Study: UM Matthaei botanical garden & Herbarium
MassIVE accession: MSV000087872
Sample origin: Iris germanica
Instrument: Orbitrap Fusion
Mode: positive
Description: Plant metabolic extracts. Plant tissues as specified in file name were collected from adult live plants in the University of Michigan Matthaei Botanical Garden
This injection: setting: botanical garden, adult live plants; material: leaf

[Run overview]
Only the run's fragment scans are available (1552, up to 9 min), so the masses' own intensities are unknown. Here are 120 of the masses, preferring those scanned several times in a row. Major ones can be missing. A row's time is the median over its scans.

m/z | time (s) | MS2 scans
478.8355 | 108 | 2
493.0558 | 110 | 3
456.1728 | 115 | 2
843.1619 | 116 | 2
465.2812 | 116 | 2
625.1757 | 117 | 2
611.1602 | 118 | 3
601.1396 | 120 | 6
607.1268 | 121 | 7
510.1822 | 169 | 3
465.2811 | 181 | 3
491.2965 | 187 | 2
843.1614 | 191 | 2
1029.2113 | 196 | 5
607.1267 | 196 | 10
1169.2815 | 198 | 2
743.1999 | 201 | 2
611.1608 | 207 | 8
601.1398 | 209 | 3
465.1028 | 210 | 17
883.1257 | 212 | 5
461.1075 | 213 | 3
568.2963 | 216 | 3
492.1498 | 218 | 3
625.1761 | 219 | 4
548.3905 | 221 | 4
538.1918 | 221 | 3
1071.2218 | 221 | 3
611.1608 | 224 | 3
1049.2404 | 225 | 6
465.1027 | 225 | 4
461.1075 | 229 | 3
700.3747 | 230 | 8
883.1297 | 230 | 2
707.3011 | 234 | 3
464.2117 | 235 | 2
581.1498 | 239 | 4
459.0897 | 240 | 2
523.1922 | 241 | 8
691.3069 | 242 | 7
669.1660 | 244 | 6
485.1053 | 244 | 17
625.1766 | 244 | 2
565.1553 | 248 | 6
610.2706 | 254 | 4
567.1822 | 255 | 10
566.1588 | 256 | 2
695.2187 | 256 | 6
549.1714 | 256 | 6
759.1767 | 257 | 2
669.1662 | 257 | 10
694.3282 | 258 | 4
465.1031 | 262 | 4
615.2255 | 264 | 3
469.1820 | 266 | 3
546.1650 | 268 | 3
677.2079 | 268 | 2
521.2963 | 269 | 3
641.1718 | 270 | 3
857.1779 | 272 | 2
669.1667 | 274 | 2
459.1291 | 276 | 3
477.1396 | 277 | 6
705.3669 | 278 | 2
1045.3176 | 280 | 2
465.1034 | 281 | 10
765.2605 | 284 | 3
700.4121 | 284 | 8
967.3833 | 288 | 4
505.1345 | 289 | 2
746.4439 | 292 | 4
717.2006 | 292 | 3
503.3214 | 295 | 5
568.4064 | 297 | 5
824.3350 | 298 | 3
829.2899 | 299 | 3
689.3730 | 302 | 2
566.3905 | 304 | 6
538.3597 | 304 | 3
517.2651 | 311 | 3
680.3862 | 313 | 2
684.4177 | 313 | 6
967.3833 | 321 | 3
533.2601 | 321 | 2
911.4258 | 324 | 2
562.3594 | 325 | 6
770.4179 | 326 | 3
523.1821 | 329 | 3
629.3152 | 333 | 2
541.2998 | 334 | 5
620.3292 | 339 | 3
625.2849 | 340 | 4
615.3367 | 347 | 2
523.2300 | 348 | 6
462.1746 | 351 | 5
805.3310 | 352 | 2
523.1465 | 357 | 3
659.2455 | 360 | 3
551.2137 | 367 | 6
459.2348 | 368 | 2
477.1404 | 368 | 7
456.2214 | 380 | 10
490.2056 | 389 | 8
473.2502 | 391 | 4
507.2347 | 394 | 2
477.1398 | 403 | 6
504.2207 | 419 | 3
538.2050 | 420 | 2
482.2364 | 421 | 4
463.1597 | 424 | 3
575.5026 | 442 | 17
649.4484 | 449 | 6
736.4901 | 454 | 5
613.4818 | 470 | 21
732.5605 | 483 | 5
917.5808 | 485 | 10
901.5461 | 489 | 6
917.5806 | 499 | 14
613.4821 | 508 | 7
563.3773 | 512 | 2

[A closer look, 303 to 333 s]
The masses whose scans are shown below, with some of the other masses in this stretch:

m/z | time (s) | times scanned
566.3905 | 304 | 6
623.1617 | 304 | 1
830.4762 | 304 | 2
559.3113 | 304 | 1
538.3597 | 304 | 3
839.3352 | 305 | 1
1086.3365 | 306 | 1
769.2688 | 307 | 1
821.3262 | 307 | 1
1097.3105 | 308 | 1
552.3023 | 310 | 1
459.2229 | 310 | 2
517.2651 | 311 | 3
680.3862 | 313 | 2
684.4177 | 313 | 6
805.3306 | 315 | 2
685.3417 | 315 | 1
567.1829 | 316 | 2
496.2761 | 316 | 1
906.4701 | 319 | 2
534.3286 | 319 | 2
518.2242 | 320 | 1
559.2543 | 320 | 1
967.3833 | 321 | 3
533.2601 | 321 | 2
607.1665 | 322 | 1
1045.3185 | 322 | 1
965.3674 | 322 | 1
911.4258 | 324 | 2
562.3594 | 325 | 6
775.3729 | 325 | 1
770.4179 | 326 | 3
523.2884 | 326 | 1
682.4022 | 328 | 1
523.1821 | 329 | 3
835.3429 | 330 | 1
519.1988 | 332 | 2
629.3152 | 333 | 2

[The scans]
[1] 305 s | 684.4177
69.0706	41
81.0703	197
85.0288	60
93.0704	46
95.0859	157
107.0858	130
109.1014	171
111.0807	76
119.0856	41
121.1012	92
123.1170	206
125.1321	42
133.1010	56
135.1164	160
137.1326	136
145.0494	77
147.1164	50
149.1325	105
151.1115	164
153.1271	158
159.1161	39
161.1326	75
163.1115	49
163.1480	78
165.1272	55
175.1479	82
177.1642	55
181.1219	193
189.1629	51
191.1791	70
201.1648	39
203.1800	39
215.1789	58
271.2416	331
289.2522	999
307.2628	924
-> Likely formula C32H58O14 ([M+NH4]+, ion C32H62NO14+).
Peaks:
307.2628 C20H35O2+
289.2522 C20H33O+
271.2416 C20H31+
215.1789 C16H23+
191.1791 C14H23+
181.1219 C11H17O2+
177.1642 C13H21+
175.1479 C13H19+
165.1272 C11H17O+
163.1480 C12H19+
163.1115 C11H15O+
161.1326 C12H17+
153.1271 C10H17O+
151.1115 C10H15O+
149.1325 C11H17+
147.1164 C11H15+
145.0494 C6H9O4+
137.1326 C10H17+
135.1164 C10H15+
133.1010 C10H13+
125.1321 C9H17+
123.1170 C9H15+
121.1012 C9H13+
119.0856 C9H11+
111.0807 C7H11O+
109.1014 C8H13+
107.0858 C8H11+
95.0859 C7H11+
93.0704 C7H9+
85.0288 C4H5O2+
81.0703 C6H9+
69.0706 C5H9+

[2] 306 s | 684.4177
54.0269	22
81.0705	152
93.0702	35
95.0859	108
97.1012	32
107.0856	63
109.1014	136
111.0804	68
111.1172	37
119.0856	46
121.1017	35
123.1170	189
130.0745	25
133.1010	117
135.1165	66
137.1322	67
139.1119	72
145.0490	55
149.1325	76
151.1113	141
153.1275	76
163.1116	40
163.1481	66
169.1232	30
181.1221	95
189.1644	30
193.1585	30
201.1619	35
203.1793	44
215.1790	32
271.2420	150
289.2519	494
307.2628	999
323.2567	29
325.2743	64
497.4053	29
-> Likely formula C32H58O14 ([M+NH4]+, ion C32H62NO14+).
Peaks:
325.2743 C20H37O3+
307.2628 C20H35O2+
289.2519 C20H33O+
271.2420 C20H31+
203.1793 C15H23+
181.1221 C11H17O2+
163.1481 C12H19+
163.1116 C11H15O+
153.1275 C10H17O+
151.1113 C10H15O+
149.1325 C11H17+
145.0490 C6H9O4+
139.1119 C9H15O+
137.1322 C10H17+
135.1165 C10H15+
133.1010 C10H13+
123.1170 C9H15+
119.0856 C9H11+
111.0804 C7H11O+
109.1014 C8H13+
107.0856 C8H11+
95.0859 C7H11+
81.0705 C6H9+

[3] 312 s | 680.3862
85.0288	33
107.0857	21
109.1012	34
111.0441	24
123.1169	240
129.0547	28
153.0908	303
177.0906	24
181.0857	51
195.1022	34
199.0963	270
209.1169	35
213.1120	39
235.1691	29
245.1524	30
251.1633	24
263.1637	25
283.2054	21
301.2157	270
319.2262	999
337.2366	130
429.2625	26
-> Likely formula C32H54O14 ([M+NH4]+, ion C32H58NO14+).
Peaks:
337.2366 C20H33O4+
319.2262 C20H31O3+
301.2157 C20H29O2+
199.0963 C10H15O4+
181.0857 C10H13O3+
153.0908 C9H13O2+
123.1169 C9H15+

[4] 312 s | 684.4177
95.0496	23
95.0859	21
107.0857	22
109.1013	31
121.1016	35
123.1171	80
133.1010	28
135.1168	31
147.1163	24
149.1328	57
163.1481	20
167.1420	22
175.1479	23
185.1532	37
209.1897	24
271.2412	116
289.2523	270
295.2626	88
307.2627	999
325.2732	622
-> Tentative composition C32H62NO14+.
Peaks:
325.2732 C20H37O3+
307.2627 C20H35O2+
295.2626 C19H35O2+
289.2523 C20H33O+
271.2412 C20H31+
149.1328 C11H17+
123.1171 C9H15+

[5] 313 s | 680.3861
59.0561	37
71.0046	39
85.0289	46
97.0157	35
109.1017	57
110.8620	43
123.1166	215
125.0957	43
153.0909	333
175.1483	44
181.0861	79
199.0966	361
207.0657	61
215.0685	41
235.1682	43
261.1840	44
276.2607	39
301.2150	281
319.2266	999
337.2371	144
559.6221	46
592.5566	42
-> Likely formula C32H54O14 ([M+NH4]+, ion C32H58NO14+).
Peaks:
337.2371 C20H33O4+
319.2266 C20H31O3+
301.2150 C20H29O2+
261.1840 C17H25O2+
207.0657 C11H11O4+
199.0966 C10H15O4+
181.0861 C10H13O3+
175.1483 C13H19+
153.0909 C9H13O2+
125.0957 C8H13O+
123.1166 C9H15+
109.1017 C8H13+
85.0289 C4H5O2+

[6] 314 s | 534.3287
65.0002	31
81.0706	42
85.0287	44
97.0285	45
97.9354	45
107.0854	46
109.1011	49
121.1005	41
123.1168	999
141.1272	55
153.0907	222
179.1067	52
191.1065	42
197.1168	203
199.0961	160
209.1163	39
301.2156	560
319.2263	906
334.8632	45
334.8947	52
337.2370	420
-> Tentative composition C26H48NO10+.
Peaks:
337.2370 C20H33O4+ loss of C6H15NO6
199.0961 C10H15O4+
197.1168 C11H17O3+
191.1065 C12H15O2+
179.1067 C11H15O2+
153.0907 C9H13O2+
141.1272 C9H17O+
123.1168 C9H15+
121.1005 C9H13+
109.1011 C8H13+
107.0854 C8H11+
97.0285 C5H5O2+
85.0287 C4H5O2+
81.0706 C6H9+

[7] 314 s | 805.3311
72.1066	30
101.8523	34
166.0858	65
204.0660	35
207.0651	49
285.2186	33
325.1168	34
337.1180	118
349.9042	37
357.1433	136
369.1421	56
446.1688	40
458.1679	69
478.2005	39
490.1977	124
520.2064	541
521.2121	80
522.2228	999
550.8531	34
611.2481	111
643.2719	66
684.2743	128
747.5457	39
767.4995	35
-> Likely formula C41H48N4O13 ([M+H]+, ion C41H49N4O13+). Likely class: Tetrapyrroles and derivatives.
Peaks:
684.2743 C34H42N3O12+ loss of C7H7NO
522.2228 C28H32N3O7+
520.2064 C28H30N3O7+
490.1977 C27H28N3O6+
458.1679 C20H28NO11+
357.1433 C19H21N2O5+
337.1180 C19H17N2O4+
207.0651 C11H11O4+
166.0858 C9H12NO2+

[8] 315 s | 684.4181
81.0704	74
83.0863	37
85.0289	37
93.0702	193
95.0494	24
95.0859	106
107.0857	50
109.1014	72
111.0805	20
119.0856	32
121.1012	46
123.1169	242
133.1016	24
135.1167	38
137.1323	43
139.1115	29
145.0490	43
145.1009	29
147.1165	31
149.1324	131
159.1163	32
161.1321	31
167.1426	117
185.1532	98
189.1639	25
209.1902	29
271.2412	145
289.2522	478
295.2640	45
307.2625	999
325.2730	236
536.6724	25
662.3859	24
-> Tentative composition C32H62NO14+.
Peaks:
325.2730 C20H37O3+
307.2625 C20H35O2+
295.2640 C19H35O2+
289.2522 C20H33O+
271.2412 C20H31+
185.1532 C11H21O2+
167.1426 C11H19O+
149.1324 C11H17+
145.0490 C6H9O4+
137.1323 C10H17+
123.1169 C9H15+
121.1012 C9H13+
109.1014 C8H13+
107.0857 C8H11+
95.0859 C7H11+
93.0702 C7H9+
81.0704 C6H9+

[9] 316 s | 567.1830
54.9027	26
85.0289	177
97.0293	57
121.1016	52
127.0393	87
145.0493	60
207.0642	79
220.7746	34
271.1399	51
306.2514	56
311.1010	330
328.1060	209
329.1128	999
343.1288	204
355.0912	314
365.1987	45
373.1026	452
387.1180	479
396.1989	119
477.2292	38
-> Tentative composition C30H31O11+. A better scan would help confirm this. Some main peaks are unassigned, so the spectrum may be mixed.

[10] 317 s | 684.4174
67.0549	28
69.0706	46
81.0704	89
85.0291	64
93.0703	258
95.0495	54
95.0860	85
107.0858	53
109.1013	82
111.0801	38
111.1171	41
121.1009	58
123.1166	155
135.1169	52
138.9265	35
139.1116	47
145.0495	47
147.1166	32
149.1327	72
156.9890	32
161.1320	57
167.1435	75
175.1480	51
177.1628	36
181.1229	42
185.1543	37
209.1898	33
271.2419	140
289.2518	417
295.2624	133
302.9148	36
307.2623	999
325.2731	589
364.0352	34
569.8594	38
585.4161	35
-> Tentative composition C32H62NO14+.
Peaks:
325.2731 C20H37O3+
307.2623 C20H35O2+
295.2624 C19H35O2+
289.2518 C20H33O+
271.2419 C20H31+
181.1229 C11H17O2+
175.1480 C13H19+
167.1435 C11H19O+
161.1320 C12H17+
149.1327 C11H17+
145.0495 C6H9O4+
139.1116 C9H15O+
135.1169 C10H15+
123.1166 C9H15+
121.1009 C9H13+
111.1171 C8H15+
109.1013 C8H13+
107.0858 C8H11+
95.0860 C7H11+
95.0495 C6H7O+
93.0703 C7H9+
85.0291 C4H5O2+
81.0704 C6H9+
69.0706 C5H9+

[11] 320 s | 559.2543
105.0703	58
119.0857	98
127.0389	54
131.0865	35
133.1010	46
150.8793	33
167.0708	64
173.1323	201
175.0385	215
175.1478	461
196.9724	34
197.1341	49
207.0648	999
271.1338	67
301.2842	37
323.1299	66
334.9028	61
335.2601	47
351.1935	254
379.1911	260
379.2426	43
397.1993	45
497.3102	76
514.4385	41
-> Tentative composition C30H39O10+. A better scan would help confirm this.
Peaks:
397.1993 C24H29O5+ loss of C6H10O5
379.2426 C29H31+
379.1911 C24H27O4+ loss of C6H12O6
271.1338 C17H19O3+
207.0648 C11H11O4+
175.1478 C13H19+
175.0385 C10H7O3+
173.1323 C13H17+
167.0708 C9H11O3+
133.1010 C10H13+
127.0389 C6H7O3+
119.0857 C9H11+
105.0703 C8H9+

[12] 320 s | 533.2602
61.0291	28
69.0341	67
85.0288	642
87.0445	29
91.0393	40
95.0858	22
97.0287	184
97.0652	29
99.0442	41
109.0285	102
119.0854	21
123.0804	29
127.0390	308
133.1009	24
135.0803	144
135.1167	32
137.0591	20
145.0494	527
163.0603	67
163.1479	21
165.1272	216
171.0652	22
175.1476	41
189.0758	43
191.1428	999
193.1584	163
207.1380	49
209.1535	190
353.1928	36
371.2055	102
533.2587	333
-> Ion formula C25H41O12+; adduct and structure open.
Peaks:
533.2587 C25H41O12+ (precursor)
371.2055 C19H31O7+ loss of C6H10O5
209.1535 C13H21O2+
207.1380 C13H19O2+
193.1584 C13H21O+
191.1428 C13H19O+
189.0758 C8H13O5+
175.1476 C13H19+
165.1272 C11H17O+
163.0603 C6H11O5+
145.0494 C6H9O4+
135.0803 C9H11O+
127.0390 C6H7O3+
109.0285 C6H5O2+
99.0442 C5H7O2+
97.0287 C5H5O2+
85.0288 C4H5O2+
69.0341 C4H5O+

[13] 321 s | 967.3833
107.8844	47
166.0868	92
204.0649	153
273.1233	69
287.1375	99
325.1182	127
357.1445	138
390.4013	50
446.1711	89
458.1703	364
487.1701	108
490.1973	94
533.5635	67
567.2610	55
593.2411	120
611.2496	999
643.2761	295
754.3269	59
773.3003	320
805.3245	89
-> Likely formula C47H58N4O18 ([M+H]+, ion C47H59N4O18+). Likely class: Tetrapyrroles and derivatives.
Peaks:
805.3245 C40H53O17+ loss of C7H6N4O
490.1973 C27H28N3O6+
458.1703 C26H24N3O5+
446.1711 C25H24N3O5+
357.1445 C19H21N2O5+
325.1182 C18H17N2O4+
273.1233 C15H17N2O3+
204.0649 C11H10NO3+
166.0868 C9H12NO2+
Chance of each structure for C47H58N4O18 [M+H]+:
0.16 C=CC1=C(C)C(=Cc2[nH]c(C3c4[nH]c(Cc5[nH]c(C=O)c(C)c5CCOC5OC(CO)C(O)C(O)C5O)c(C)c4C(=O)C3C(=O)OC)c(CCC(=O)OC3OC(CO)C(O)C(O)C3O)c2C)NC1=O (in silico)
0.84 other

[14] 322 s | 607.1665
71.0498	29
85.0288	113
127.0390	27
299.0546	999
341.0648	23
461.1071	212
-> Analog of kaempferol-3-O-rutinoside (CC1OC(OCC2OC(Oc3c(-c4ccc(O)cc4)oc4cc(O)cc(O)c4c3=O)C(O)C(O)C2O)C(O)C(O)C1O); mass difference +12.0000, +C. Ion C28H31O15+, neutral C28H30O15.
Peaks:
461.1071 C22H21O11+ loss of C6H10O4
299.0546 C16H11O6+
85.0288 C4H5O2+
71.0498 C4H7O+

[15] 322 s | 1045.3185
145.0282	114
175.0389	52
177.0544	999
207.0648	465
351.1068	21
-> Tentative composition C49H57O25+.
Peaks:
207.0648 C11H11O4+
177.0544 C10H9O3+
175.0389 C10H7O3+
145.0282 C9H5O2+

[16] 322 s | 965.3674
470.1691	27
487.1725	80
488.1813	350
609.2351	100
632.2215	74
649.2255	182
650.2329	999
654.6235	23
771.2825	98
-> Tentative composition C46H61O22+. Another ion of the same compound would help confirm this.

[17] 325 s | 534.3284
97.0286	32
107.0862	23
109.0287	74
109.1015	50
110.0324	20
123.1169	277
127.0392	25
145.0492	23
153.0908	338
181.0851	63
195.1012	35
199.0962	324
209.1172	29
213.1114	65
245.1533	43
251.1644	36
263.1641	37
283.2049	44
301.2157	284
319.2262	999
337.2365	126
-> Tentative composition C26H48NO10+. Some main peaks are unassigned, so the spectrum may be mixed.

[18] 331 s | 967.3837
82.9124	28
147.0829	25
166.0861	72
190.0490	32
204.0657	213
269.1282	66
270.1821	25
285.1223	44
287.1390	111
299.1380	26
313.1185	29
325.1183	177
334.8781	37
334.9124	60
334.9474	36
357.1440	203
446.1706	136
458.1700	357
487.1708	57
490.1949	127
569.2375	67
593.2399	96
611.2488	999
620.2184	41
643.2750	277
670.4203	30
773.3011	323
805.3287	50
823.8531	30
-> Likely formula C47H58N4O18 ([M+H]+, ion C47H59N4O18+). Likely class: Tetrapyrroles and derivatives.
Peaks:
620.2184 C26H38NO16+
458.1700 C26H24N3O5+
446.1706 C25H24N3O5+
357.1440 C19H21N2O5+
325.1183 C18H17N2O4+
287.1390 C16H19N2O3+
285.1223 C16H17N2O3+
269.1282 C16H17N2O2+
204.0657 C11H10NO3+
166.0861 C9H12NO2+
Chance of each structure for C47H58N4O18 [M+H]+:
0.16 C=CC1=C(C)C(=Cc2[nH]c(C3c4[nH]c(Cc5[nH]c(C=O)c(C)c5CCOC5OC(CO)C(O)C(O)C5O)c(C)c4C(=O)C3C(=O)OC)c(CCC(=O)OC3OC(CO)C(O)C(O)C3O)c2C)NC1=O (in silico)
0.84 other

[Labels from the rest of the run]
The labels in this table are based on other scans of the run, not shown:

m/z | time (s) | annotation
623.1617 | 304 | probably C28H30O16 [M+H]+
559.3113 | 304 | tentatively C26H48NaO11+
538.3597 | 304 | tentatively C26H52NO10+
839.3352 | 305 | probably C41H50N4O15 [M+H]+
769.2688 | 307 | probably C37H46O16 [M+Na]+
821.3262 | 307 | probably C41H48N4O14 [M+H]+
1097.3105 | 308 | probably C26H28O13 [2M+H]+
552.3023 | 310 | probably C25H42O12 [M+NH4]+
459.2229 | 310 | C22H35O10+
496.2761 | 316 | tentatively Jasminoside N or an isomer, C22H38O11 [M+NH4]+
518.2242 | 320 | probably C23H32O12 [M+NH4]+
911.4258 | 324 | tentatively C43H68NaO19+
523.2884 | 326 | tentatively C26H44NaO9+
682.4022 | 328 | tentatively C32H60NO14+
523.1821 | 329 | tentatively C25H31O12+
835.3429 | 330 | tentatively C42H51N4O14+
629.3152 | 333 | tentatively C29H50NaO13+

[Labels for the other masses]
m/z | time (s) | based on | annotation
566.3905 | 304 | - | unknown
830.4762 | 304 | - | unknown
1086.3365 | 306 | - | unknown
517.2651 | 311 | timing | probably [M+H-H2O]+ of the molecule that gives 552.3023 (C25H42O12)
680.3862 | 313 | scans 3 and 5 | probably C32H54O14 [M+NH4]+
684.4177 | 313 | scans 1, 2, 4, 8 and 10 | probably C32H58O14 [M+NH4]+
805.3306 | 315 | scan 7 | probably C41H48N4O13 [M+H]+
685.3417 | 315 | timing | probably [M+Na]+ of the molecule that gives 680.3862 (C32H54O14)
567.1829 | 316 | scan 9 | tentatively C30H31O11+ (the spectrum may be mixed)
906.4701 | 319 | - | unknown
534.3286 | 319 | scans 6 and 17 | tentatively C26H48NO10+
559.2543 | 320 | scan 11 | tentatively C30H39O10+
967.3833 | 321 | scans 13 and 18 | probably C47H58N4O18 [M+H]+
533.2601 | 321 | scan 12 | C25H41O12+
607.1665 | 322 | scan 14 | C28H31O15+
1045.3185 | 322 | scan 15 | tentatively C49H57O25+
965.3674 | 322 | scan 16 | tentatively C46H61O22+
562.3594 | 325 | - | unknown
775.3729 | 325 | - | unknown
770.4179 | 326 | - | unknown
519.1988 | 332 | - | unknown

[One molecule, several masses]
- At 310 s, 2 masses probably come from one molecule, C25H42O12: 552.3023 [M+NH4]+ and 517.2651 [M+H-H2O]+.
- At 313 s, 2 masses probably come from one molecule, C32H54O14: 680.3862 [M+NH4]+ and 685.3417 [M+Na]+.